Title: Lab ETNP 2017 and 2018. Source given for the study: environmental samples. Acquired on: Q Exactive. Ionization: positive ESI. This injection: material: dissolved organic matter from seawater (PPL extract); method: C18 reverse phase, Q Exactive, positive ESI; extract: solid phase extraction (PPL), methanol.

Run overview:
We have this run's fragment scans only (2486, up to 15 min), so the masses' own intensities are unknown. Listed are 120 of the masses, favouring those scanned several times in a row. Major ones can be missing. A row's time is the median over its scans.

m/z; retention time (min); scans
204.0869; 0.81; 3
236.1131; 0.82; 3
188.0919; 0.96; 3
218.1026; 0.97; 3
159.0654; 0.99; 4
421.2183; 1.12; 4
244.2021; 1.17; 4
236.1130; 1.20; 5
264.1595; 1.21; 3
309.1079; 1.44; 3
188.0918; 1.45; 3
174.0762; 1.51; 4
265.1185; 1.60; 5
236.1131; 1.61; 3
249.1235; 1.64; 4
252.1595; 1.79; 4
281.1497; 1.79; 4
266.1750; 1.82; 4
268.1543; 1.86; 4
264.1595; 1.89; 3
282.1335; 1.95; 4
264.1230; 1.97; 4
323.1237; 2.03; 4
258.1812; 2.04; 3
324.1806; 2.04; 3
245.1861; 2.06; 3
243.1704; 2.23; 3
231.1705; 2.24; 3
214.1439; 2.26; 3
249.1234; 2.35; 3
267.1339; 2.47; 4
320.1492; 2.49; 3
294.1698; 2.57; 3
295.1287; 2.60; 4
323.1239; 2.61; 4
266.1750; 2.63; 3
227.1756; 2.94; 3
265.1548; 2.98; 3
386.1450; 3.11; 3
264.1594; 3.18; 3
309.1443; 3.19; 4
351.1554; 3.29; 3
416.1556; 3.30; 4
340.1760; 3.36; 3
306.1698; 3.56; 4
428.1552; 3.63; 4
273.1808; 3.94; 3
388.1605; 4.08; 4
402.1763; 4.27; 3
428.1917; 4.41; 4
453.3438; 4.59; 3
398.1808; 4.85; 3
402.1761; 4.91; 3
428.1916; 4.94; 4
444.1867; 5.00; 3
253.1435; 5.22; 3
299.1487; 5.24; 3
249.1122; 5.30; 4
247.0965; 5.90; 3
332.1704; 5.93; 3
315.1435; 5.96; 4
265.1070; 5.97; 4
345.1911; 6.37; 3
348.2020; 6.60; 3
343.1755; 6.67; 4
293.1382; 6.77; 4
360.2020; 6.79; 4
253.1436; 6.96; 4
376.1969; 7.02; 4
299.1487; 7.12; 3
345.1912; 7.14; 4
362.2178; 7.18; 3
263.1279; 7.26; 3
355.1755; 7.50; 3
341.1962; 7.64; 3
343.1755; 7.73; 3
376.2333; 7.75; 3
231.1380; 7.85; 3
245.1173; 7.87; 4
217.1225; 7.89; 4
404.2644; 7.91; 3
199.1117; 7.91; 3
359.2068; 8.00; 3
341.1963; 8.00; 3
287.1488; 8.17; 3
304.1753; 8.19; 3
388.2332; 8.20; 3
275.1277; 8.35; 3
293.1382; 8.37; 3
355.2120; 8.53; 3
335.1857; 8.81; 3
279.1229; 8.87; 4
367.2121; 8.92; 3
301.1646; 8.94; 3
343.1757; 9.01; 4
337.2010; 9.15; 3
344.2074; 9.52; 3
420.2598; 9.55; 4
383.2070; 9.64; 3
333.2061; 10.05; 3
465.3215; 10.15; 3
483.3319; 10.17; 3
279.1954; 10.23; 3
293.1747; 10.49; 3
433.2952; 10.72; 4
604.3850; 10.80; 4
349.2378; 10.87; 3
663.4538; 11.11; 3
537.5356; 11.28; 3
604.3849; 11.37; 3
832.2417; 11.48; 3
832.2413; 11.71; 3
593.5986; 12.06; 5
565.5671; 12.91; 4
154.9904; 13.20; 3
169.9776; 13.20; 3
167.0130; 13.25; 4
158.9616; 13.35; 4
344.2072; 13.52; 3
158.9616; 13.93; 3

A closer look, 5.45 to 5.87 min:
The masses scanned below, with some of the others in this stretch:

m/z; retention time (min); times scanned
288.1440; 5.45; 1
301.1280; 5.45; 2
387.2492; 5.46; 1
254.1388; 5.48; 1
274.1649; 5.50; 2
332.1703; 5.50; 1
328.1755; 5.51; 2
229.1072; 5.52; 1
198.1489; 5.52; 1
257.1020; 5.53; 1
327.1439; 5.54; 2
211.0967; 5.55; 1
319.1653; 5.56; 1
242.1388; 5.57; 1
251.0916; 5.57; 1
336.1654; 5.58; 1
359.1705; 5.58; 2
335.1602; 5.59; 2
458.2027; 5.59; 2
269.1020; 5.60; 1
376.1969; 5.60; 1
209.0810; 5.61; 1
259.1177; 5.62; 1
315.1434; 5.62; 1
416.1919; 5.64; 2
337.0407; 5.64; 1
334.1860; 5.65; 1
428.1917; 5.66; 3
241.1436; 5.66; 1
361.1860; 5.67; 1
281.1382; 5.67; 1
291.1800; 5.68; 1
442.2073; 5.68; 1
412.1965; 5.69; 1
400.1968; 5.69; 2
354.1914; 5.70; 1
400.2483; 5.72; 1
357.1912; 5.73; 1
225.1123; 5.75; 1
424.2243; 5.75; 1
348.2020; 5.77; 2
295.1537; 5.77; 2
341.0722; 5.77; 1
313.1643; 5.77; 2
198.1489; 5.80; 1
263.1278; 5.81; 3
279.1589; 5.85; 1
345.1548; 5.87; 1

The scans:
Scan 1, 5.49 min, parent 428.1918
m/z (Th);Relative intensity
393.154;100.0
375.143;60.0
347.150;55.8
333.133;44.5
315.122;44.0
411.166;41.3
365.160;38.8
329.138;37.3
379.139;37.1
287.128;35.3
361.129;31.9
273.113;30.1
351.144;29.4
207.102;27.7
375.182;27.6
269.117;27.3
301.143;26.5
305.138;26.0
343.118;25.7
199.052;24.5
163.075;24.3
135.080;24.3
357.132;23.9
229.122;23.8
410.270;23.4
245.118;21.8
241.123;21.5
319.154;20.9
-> Ion C20H30NO9+, likely [M+NH4]+ of C20H26O9; structure open.
Annotated peaks:
411.166 C20H27O9+ (loss of NH3)
393.154 C20H25O8+ (loss of H2O + NH3)
379.139 C19H23O8+
375.143 C20H23O7+ (loss of 2 H2O + NH3)
365.160 C19H25O7+ (loss of CH5NO2)
361.129 C19H21O7+
357.132 C20H21O6+
351.144 C18H23O7+ (loss of C2H7NO2)
347.150 C19H23O6+
343.118 C19H19O6+
333.133 C18H21O6+
329.138 C19H21O5+
319.154 C18H23O5+ (loss of C2H7NO4)
315.122 C18H19O5+
305.138 C17H21O5+ (loss of C3H9NO4)
301.143 C18H21O4+
287.128 C17H19O4+
269.117 C17H17O3+
245.118 C15H17O3+ (loss of C5H13NO6)
229.122 C15H17O2+ (loss of C5H13NO7)
207.102 C12H15O3+
163.075 C10H11O2+
135.080 C9H11O+

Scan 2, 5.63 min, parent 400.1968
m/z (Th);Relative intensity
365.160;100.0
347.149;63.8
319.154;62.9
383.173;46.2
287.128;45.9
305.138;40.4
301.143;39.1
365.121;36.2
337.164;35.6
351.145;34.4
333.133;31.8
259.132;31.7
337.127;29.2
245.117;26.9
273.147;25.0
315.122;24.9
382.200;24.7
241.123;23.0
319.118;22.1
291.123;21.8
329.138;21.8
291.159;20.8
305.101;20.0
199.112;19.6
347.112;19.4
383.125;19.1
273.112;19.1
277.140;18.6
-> Ion C19H30NO8+, likely [M+NH4]+ of C19H26O8; structure open.
Annotated peaks:
365.160 C19H25O7+ (loss of H2O + NH3)
351.145 C18H23O7+
347.149 C19H23O6+ (loss of 2 H2O + NH3)
337.164 C18H25O6+ (loss of CH5NO2)
337.127 C17H21O7+
333.133 C18H21O6+
329.138 C19H21O5+
319.154 C18H23O5+
319.118 C17H19O6+
315.122 C18H19O5+
305.138 C17H21O5+
305.101 C16H17O6+
301.143 C18H21O4+
291.159 C17H23O4+ (loss of C2H7NO4)
291.123 C16H19O5+
287.128 C17H19O4+
273.112 C16H17O4+
259.132 C16H19O3+
241.123 C16H17O2+
199.112 C14H15O+

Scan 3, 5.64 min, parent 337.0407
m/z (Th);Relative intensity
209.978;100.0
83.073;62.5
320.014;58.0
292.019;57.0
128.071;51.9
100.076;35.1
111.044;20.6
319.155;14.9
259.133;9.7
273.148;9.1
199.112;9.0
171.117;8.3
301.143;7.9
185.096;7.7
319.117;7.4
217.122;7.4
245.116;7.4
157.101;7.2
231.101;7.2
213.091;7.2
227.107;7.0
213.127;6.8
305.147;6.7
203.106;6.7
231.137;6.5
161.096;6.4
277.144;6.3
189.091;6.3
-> Neutral losses: NH3 to 320.014, CH3NO to 292.019. Formula candidates: C8H15N2NaO9P+ 0.59; C15H14ClN2O3S+ 0.38. If right, neutral C8H15N2O9P, [M+Na]+. Under C8H15N2NaO9P+: peaks explained: 320.014 C8H12NNaO9P+, 292.019 C7H12NNaO8P+, 209.978 C2H6NNaO7P+, 128.071 C6H10NO2+, 111.044 C6H7O2+, 100.076 C5H10NO+. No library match.

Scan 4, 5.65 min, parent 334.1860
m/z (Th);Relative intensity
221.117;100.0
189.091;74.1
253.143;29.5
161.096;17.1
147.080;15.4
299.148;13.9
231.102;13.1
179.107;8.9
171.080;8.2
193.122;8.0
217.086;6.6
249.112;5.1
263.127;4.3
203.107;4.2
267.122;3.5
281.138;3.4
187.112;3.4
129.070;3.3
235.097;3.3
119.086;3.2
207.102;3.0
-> The ion is C15H28NO7+.
Annotated peaks:
299.148 C15H23O6+ (loss of H2O + NH3)
263.127 C15H19O4+
253.143 C14H21O4+
249.112 C14H17O4+
231.102 C14H15O3+
221.117 C13H17O3+
217.086 C13H13O3+
203.107 C13H15O2+
193.122 C12H17O2+
189.091 C12H13O2+
179.107 C11H15O2+
171.080 C12H11O+
161.096 C11H13O+
147.080 C10H11O+

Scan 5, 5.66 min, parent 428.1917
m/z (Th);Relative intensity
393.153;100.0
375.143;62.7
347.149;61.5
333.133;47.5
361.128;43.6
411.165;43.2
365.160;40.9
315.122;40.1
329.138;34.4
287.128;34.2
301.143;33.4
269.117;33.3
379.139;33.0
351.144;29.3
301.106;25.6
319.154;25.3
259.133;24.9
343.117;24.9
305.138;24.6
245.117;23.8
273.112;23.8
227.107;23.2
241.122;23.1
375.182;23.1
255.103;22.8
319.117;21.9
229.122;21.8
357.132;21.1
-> Ion C20H30NO9+, likely [M+NH4]+ of C20H26O9; structure open.
Annotated peaks:
411.165 C20H27O9+ (loss of NH3)
393.153 C20H25O8+ (loss of H2O + NH3)
379.139 C19H23O8+
375.143 C20H23O7+ (loss of 2 H2O + NH3)
365.160 C19H25O7+ (loss of CH5NO2)
361.128 C19H21O7+
351.144 C18H23O7+ (loss of C2H7NO2)
347.149 C19H23O6+
343.117 C19H19O6+
333.133 C18H21O6+
329.138 C19H21O5+
319.154 C18H23O5+ (loss of C2H7NO4)
319.117 C17H19O6+
315.122 C18H19O5+
305.138 C17H21O5+ (loss of C3H9NO4)
301.143 C18H21O4+
301.106 C17H17O5+
287.128 C17H19O4+
269.117 C17H17O3+
259.133 C16H19O3+ (loss of C4H11NO6)
245.117 C15H17O3+ (loss of C5H13NO6)
229.122 C15H17O2+ (loss of C5H13NO7)
227.107 C15H15O2+

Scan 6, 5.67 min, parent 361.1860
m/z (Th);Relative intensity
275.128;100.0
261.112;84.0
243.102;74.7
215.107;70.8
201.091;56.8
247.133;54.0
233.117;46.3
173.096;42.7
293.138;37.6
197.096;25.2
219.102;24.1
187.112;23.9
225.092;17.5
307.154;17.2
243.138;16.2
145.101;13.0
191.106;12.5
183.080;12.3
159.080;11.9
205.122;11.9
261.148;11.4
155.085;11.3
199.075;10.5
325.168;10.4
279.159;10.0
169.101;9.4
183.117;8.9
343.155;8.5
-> Ion C17H29O8+, likely [M+H]+ of C17H28O8; structure open.
Annotated peaks:
307.154 C17H23O5+ (loss of 3 H2O)
293.138 C16H21O5+
279.159 C16H23O4+
275.128 C16H19O4+
261.148 C16H21O3+
261.112 C15H17O4+
247.133 C15H19O3+
243.138 C16H19O2+
243.102 C15H15O3+
233.117 C14H17O3+
215.107 C14H15O2+
197.096 C14H13O+
191.106 C12H15O2+
187.112 C13H15O+
183.117 C14H15+
183.080 C13H11O+
173.096 C12H13O+
169.101 C13H13+
159.080 C11H11O+
155.085 C12H11+

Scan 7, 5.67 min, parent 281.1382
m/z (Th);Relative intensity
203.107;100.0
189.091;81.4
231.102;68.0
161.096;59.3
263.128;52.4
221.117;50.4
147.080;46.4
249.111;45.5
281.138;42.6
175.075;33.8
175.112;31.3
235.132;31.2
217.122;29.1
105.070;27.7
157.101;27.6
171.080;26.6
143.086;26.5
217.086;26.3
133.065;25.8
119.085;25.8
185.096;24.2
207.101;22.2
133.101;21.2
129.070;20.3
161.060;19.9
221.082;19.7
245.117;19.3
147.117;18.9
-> Ion C15H21O5+, likely [M+H]+ of C15H20O5; structure open.
Annotated peaks:
281.138 precursor
263.128 C15H19O4+ (loss of H2O)
245.117 C15H17O3+ (loss of 2 H2O)
235.132 C14H19O3+ (loss of CH2O2)
231.102 C14H15O3+
221.117 C13H17O3+ (loss of C2H4O2)
221.082 C12H13O4+ (loss of C3H8O)
217.122 C14H17O2+ (loss of CH2O2 + H2O)
217.086 C13H13O3+
207.101 C12H15O3+ (loss of C3H6O2)
203.107 C13H15O2+ (loss of C2H6O3)
189.091 C12H13O2+ (loss of C3H8O3)
185.096 C13H13O+
175.112 C12H15O+ (loss of C3H6O4)
175.075 C11H11O2+ (loss of C4H10O3)
171.080 C12H11O+
161.096 C11H13O+ (loss of C4H8O4)
161.060 C10H9O2+ (loss of C5H12O3)
157.101 C12H13+ (loss of C3H8O5)
147.117 C11H15+ (loss of C4H6O5)
147.080 C10H11O+ (loss of C5H10O4)
143.086 C11H11+ (loss of C4H10O5)
133.101 C10H13+ (loss of C5H8O5)
133.065 C9H9O+ (loss of C6H12O4)
129.070 C10H9+ (loss of C5H12O5)
119.085 C9H11+ (loss of C6H10O5)
105.070 C8H9+ (loss of C7H12O5)

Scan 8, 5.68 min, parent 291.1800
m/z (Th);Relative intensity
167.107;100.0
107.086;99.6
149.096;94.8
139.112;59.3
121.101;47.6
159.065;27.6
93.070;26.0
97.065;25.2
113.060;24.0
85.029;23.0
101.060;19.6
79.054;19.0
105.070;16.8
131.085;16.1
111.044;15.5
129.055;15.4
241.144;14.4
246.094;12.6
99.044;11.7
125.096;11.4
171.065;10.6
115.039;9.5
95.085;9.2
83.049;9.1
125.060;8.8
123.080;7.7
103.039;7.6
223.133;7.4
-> Ion C14H27O6+, likely [M+H]+ of C14H26O6; structure open.
Annotated peaks:
241.144 C13H21O4+
223.133 C13H19O3+
159.065 C7H11O4+ (loss of C7H16O2)
149.096 C10H13O+
139.112 C9H15O+ (loss of C5H12O5)
131.085 C10H11+
129.055 C6H9O3+ (loss of C8H18O3)
125.096 C8H13O+ (loss of C6H14O5)
125.060 C7H9O2+
123.080 C8H11O+
121.101 C9H13+
115.039 C5H7O3+ (loss of C9H20O3)
113.060 C6H9O2+ (loss of C8H18O4)
111.044 C6H7O2+
107.086 C8H11+
105.070 C8H9+
103.039 C4H7O3+ (loss of C10H20O3)
101.060 C5H9O2+ (loss of C9H18O4)
99.044 C5H7O2+ (loss of C9H20O4)
97.065 C6H9O+ (loss of C8H18O5)
95.085 C7H11+ (loss of C7H16O6)
93.070 C7H9+
85.029 C4H5O2+
83.049 C5H7O+
79.054 C6H7+

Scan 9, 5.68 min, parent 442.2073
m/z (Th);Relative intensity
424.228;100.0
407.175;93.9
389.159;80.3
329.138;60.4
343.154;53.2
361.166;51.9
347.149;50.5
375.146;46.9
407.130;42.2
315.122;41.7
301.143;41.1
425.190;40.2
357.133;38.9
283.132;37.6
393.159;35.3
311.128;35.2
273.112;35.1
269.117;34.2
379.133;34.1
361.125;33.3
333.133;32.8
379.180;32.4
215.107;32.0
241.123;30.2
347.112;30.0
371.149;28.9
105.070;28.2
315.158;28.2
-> Ion C21H32NO9+, likely [M+NH4]+ of C21H28O9; structure open.
Annotated peaks:
389.159 C21H25O7+ (loss of 2 H2O + NH3)
371.149 C21H23O6+
361.166 C20H25O6+
357.133 C20H21O6+
347.149 C19H23O6+
347.112 C18H19O7+
343.154 C20H23O5+
333.133 C18H21O6+
329.138 C19H21O5+
315.158 C19H23O4+
315.122 C18H19O5+
311.128 C19H19O4+
301.143 C18H21O4+
283.132 C18H19O3+
241.123 C16H17O2+
215.107 C14H15O2+
105.070 C8H9+

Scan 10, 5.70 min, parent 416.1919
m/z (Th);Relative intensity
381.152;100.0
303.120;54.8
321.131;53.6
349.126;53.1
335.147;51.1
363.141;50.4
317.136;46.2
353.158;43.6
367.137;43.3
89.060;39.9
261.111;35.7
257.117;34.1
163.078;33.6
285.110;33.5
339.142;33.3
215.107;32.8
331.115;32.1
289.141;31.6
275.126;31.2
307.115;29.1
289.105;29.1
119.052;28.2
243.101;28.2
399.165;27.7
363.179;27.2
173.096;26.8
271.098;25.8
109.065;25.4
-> The ion is C19H30NO9+. A better scan would help confirm this.

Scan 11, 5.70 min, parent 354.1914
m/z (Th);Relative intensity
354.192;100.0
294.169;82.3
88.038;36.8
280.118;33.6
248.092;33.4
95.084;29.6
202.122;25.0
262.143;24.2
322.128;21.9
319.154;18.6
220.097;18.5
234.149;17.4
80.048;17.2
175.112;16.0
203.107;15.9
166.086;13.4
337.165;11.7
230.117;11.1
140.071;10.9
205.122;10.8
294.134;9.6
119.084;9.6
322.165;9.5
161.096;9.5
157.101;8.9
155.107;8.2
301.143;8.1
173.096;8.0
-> The ion is C18H28NO6+.
Annotated peaks:
354.192 precursor
337.165 C18H25O6+ (loss of NH3)
322.165 C17H24NO5+ (loss of CH4O)
319.154 C18H23O5+ (loss of H2O + NH3)
301.143 C18H21O4+ (loss of 2 H2O + NH3)
294.169 C16H24NO4+ (loss of C2H4O2)
294.134 C15H20NO5+ (loss of C3H8O)
280.118 C14H18NO5+ (loss of C4H10O)
234.149 C14H20NO2+ (loss of C4H8O4)
220.097 C12H14NO3+ (loss of C6H14O3)
205.122 C13H17O2+ (loss of C5H11NO4)
203.107 C13H15O2+ (loss of C5H13NO4)
202.122 C13H16NO+ (loss of C5H12O5)
175.112 C12H15O+ (loss of C6H13NO5)
173.096 C12H13O+ (loss of C6H15NO5)
166.086 C9H12NO2+ (loss of C9H16O4)
161.096 C11H13O+ (loss of C7H15NO5)
157.101 C12H13+ (loss of C6H15NO6)
155.107 C9H15O2+ (loss of C9H13NO4)
140.071 C7H10NO2+

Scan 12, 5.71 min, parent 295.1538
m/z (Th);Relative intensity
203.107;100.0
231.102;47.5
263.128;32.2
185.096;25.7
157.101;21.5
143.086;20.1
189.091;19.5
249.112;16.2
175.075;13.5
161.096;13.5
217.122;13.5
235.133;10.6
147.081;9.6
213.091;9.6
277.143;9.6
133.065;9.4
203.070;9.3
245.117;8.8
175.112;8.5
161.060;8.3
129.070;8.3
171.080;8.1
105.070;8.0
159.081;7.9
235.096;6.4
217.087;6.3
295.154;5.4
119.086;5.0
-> The ion is C16H23O5+.
Annotated peaks:
295.154 precursor
277.143 C16H21O4+ (loss of H2O)
263.128 C15H19O4+ (loss of CH4O)
249.112 C14H17O4+ (loss of C2H6O)
245.117 C15H17O3+
235.133 C14H19O3+ (loss of C2H4O2)
235.096 C13H15O4+ (loss of C3H8O)
231.102 C14H15O3+
217.122 C14H17O2+ (loss of C2H6O3)
217.087 C13H13O3+
213.091 C14H13O2+
203.107 C13H15O2+ (loss of C3H8O3)
189.091 C12H13O2+ (loss of C4H10O3)
185.096 C13H13O+
175.112 C12H15O+ (loss of C4H8O4)
175.075 C11H11O2+ (loss of C5H12O3)
161.096 C11H13O+ (loss of C5H10O4)
161.060 C10H9O2+ (loss of C6H14O3)
159.081 C11H11O+ (loss of C5H12O4)
157.101 C12H13+ (loss of C4H10O5)
147.081 C10H11O+ (loss of C6H12O4)
143.086 C11H11+ (loss of C5H12O5)
133.065 C9H9O+ (loss of C7H14O4)
129.070 C10H9+ (loss of C6H14O5)
119.086 C9H11+ (loss of C7H12O5)
105.070 C8H9+ (loss of C8H14O5)

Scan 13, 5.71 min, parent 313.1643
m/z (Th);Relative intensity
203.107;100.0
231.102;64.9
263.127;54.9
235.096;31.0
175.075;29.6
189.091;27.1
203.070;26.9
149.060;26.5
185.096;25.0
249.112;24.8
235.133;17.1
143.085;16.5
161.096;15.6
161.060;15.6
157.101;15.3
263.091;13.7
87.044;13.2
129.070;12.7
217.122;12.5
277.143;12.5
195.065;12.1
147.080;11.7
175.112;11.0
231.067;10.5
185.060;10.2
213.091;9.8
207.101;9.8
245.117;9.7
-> Ion C16H25O6+, likely [M+H]+ of C16H24O6; structure open.
Annotated peaks:
277.143 C16H21O4+ (loss of 2 H2O)
263.127 C15H19O4+
249.112 C14H17O4+
245.117 C15H17O3+
235.133 C14H19O3+ (loss of C2H6O3)
235.096 C13H15O4+
231.102 C14H15O3+
217.122 C14H17O2+
213.091 C14H13O2+
207.101 C12H15O3+ (loss of C4H10O3)
203.107 C13H15O2+
195.065 C10H11O4+ (loss of C6H14O2)
185.096 C13H13O+
175.112 C12H15O+ (loss of C4H10O5)
161.096 C11H13O+ (loss of C5H12O5)
161.060 C10H9O2+
157.101 C12H13+
149.060 C9H9O2+ (loss of C7H16O4)
147.080 C10H11O+ (loss of C6H14O5)
143.085 C11H11+
129.070 C10H9+
87.044 C4H7O2+

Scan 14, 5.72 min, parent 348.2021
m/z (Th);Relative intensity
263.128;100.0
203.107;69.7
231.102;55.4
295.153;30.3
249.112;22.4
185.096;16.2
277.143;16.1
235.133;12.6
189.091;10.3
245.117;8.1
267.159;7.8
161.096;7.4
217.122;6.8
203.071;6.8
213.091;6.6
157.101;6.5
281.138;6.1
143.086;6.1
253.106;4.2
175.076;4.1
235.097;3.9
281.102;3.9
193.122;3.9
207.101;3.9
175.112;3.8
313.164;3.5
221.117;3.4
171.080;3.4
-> Ion C16H30NO7+, likely [M+NH4]+ of C16H26O7; structure open.
Annotated peaks:
295.153 C16H23O5+ (loss of 2 H2O + NH3)
281.138 C15H21O5+
277.143 C16H21O4+
267.159 C15H23O4+
263.128 C15H19O4+
253.106 C13H17O5+
249.112 C14H17O4+
245.117 C15H17O3+
235.133 C14H19O3+
231.102 C14H15O3+
217.122 C14H17O2+
203.107 C13H15O2+
189.091 C12H13O2+
185.096 C13H13O+
175.076 C11H11O2+
161.096 C11H13O+
157.101 C12H13+
143.086 C11H11+

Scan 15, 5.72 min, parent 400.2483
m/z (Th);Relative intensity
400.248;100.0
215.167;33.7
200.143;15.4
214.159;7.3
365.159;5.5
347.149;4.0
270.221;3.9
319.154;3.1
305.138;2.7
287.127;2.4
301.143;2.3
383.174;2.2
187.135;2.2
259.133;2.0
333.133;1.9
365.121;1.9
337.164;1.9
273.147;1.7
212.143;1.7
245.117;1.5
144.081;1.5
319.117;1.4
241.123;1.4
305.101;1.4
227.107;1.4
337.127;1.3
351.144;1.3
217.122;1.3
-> Ion formula probably C24H34NO4+.
Annotated peaks:
400.248 precursor
301.143 C18H21O4+ (loss of C6H13N)
287.127 C17H19O4+ (loss of C7H15N)
270.221 C19H28N+ (loss of C5H6O4)
259.133 C16H19O3+ (loss of C8H15NO)
245.117 C15H17O3+ (loss of C9H17NO)
241.123 C16H17O2+ (loss of C8H17NO2)
227.107 C15H15O2+ (loss of C9H19NO2)
215.167 C15H21N+•
214.159 C15H20N+ (loss of C9H14O4)
212.143 C15H18N+ (loss of C9H16O4)
200.143 C14H18N+
144.081 C10H10N+

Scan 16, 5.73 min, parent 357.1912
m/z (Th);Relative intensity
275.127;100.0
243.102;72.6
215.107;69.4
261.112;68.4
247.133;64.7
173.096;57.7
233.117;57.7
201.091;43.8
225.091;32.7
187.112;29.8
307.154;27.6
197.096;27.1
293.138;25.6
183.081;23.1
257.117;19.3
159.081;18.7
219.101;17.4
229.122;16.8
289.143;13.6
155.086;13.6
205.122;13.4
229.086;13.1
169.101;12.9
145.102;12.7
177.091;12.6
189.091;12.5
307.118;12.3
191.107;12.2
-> Ion C18H29O7+, likely [M+H]+ of C18H28O7; structure open.
Annotated peaks:
307.154 C17H23O5+
293.138 C16H21O5+
289.143 C17H21O4+
275.127 C16H19O4+
261.112 C15H17O4+
257.117 C16H17O3+
247.133 C15H19O3+
243.102 C15H15O3+
229.122 C15H17O2+
225.091 C15H13O2+
205.122 C13H17O2+ (loss of C5H12O5)
191.107 C12H15O2+ (loss of C6H14O5)
189.091 C12H13O2+
187.112 C13H15O+
183.081 C13H11O+
177.091 C11H13O2+ (loss of C7H16O5)
173.096 C12H13O+
169.101 C13H13+
159.081 C11H11O+
155.086 C12H11+

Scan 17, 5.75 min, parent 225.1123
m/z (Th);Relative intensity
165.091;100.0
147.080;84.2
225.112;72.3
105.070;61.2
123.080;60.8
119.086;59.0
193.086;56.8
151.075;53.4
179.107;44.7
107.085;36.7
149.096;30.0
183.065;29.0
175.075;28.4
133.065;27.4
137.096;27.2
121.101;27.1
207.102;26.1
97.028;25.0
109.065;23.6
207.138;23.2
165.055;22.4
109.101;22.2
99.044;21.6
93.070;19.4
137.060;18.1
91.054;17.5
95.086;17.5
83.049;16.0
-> Ion formula probably C12H17O4+. This ion alone may not settle the call.
Annotated peaks:
225.112 precursor
207.102 C12H15O3+ (loss of H2O)
193.086 C11H13O3+ (loss of CH4O)
183.065 C9H11O4+ (loss of C3H6)
179.107 C11H15O2+ (loss of CH2O2)
175.075 C11H11O2+
165.091 C10H13O2+ (loss of C2H4O2)
165.055 C9H9O3+ (loss of C3H8O)
151.075 C9H11O2+ (loss of C3H6O2)
149.096 C10H13O+ (loss of C2H4O3)
147.080 C10H11O+ (loss of C2H6O3)
137.096 C9H13O+ (loss of C3H4O3)
137.060 C8H9O2+ (loss of C4H8O2)
133.065 C9H9O+ (loss of C3H8O3)
123.080 C8H11O+ (loss of C4H6O3)
121.101 C9H13+ (loss of C3H4O4)
119.086 C9H11+ (loss of C3H6O4)
109.101 C8H13+ (loss of C4H4O4)
109.065 C7H9O+ (loss of C5H8O3)
107.085 C8H11+ (loss of C4H6O4)
105.070 C8H9+ (loss of C4H8O4)
99.044 C5H7O2+ (loss of C7H10O2)
97.028 C5H5O2+ (loss of C7H12O2)
95.086 C7H11+ (loss of C5H6O4)
93.070 C7H9+ (loss of C5H8O4)
91.054 C7H7+ (loss of C5H10O4)
83.049 C5H7O+ (loss of C7H10O3)

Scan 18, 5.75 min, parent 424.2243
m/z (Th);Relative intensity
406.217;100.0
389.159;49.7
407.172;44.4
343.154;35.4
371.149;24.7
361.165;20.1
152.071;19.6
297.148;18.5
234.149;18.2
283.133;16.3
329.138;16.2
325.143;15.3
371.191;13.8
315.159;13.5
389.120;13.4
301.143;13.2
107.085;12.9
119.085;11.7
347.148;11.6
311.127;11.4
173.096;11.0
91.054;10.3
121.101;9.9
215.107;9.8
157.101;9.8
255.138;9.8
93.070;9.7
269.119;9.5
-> Ion formula probably C23H35ClNO4+. A better scan would help confirm this.

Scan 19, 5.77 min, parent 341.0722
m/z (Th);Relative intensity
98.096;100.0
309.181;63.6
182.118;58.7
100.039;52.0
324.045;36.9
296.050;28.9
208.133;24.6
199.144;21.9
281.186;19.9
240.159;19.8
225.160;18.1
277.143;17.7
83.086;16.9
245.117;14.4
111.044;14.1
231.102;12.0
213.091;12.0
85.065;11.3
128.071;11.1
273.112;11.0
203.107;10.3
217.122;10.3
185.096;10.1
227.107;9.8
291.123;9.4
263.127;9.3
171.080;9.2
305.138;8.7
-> Neutral losses: NH3 to 324.045, CH3NO to 296.050. Low-mass fragments fit 128.071 C6H10NO2+, 111.044 C6H7O2+, 100.039 C4H6NO2+, 98.096 C6H12N+, 85.065 C5H9O+, 83.086 C6H11+. Formula: undetermined. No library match.

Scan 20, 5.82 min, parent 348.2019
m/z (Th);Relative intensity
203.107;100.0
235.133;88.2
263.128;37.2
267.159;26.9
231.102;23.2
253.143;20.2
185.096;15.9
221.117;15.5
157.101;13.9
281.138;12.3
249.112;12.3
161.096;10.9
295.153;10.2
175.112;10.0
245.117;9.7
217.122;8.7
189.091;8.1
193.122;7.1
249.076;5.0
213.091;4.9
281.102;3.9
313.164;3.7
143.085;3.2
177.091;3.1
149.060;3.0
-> Ion C16H30NO7+, likely [M+NH4]+ of C16H26O7; structure open.
Annotated peaks:
295.153 C16H23O5+ (loss of 2 H2O + NH3)
281.138 C15H21O5+
267.159 C15H23O4+
263.128 C15H19O4+
253.143 C14H21O4+
249.112 C14H17O4+
245.117 C15H17O3+
235.133 C14H19O3+
231.102 C14H15O3+
221.117 C13H17O3+
217.122 C14H17O2+
203.107 C13H15O2+
189.091 C12H13O2+
185.096 C13H13O+
175.112 C12H15O+
161.096 C11H13O+
157.101 C12H13+

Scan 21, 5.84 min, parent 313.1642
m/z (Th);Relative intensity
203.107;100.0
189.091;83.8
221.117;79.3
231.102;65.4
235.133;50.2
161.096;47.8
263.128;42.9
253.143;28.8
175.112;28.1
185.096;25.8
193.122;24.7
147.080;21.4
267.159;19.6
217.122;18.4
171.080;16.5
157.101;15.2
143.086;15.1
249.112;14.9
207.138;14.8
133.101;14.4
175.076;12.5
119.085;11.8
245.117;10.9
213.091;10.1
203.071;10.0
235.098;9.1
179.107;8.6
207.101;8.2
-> The ion is C16H25O6+.
Annotated peaks:
267.159 C15H23O4+ (loss of CH2O2)
263.128 C15H19O4+
253.143 C14H21O4+ (loss of C2H4O2)
249.112 C14H17O4+
245.117 C15H17O3+
235.133 C14H19O3+ (loss of C2H6O3)
231.102 C14H15O3+
221.117 C13H17O3+ (loss of C3H8O3)
217.122 C14H17O2+
213.091 C14H13O2+
207.138 C13H19O2+ (loss of C3H6O4)
207.101 C12H15O3+ (loss of C4H10O3)
203.107 C13H15O2+
193.122 C12H17O2+ (loss of C4H8O4)
185.096 C13H13O+
179.107 C11H15O2+ (loss of C5H10O4)
175.112 C12H15O+ (loss of C4H10O5)
171.080 C12H11O+
161.096 C11H13O+ (loss of C5H12O5)
157.101 C12H13+
147.080 C10H11O+ (loss of C6H14O5)
143.086 C11H11+
133.101 C10H13+ (loss of C6H12O6)
119.085 C9H11+ (loss of C7H14O6)

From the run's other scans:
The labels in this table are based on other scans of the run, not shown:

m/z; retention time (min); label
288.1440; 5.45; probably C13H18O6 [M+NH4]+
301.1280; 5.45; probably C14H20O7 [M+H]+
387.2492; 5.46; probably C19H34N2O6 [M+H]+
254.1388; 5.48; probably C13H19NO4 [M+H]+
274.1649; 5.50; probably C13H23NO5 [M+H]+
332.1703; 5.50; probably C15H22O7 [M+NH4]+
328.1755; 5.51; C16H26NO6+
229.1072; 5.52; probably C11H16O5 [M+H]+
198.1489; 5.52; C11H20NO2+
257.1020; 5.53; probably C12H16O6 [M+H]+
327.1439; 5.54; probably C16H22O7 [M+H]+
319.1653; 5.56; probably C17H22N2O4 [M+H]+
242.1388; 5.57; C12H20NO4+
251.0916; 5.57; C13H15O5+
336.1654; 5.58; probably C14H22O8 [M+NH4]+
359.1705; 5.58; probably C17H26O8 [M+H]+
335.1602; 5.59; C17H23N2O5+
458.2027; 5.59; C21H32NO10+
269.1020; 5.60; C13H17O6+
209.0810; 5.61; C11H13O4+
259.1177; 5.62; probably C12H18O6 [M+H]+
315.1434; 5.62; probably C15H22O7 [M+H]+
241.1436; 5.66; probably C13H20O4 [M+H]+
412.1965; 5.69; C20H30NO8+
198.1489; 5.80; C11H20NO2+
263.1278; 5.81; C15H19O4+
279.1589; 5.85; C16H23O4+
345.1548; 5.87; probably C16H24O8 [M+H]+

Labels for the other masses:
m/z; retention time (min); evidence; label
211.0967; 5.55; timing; probably [M+H-H2O]+ of the molecule that gives 229.1072 (C11H16O5)
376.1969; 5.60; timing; probably [M+NH4]+ of the molecule that gives 359.1705 (C17H26O8)
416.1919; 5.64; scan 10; probably C19H30NO9+
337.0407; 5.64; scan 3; no label
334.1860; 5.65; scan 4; C15H28NO7+
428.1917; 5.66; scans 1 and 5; probably C20H26O9 [M+NH4]+
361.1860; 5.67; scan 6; probably C17H28O8 [M+H]+
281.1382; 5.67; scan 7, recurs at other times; probably C15H20O5 [M+H]+ (perhaps background, or a peak's tail)
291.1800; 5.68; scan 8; probably C14H26O6 [M+H]+
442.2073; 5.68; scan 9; probably C21H28O9 [M+NH4]+
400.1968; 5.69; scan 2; probably C19H26O8 [M+NH4]+
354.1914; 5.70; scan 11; C18H28NO6+
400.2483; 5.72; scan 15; tentatively C24H34NO4+
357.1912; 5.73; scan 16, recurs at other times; probably C18H28O7 [M+H]+ (perhaps background, or a peak's tail)
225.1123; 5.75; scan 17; tentatively C12H17O4+
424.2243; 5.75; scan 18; tentatively C23H35ClNO4+
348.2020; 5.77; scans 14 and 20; probably C16H26O7 [M+NH4]+
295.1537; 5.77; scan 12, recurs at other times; C16H23O5+ (perhaps background, or a peak's tail)
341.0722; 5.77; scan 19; no label
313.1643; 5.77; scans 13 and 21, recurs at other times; probably C16H24O6 [M+H]+ (perhaps background, or a peak's tail)

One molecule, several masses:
- At 5.52 min, 2 masses probably come from one molecule, C11H16O5: 229.1072 [M+H]+ and 211.0967 [M+H-H2O]+.
- At 5.58 min, 2 masses probably come from one molecule, C17H26O8: 359.1705 [M+H]+ and 376.1969 [M+NH4]+.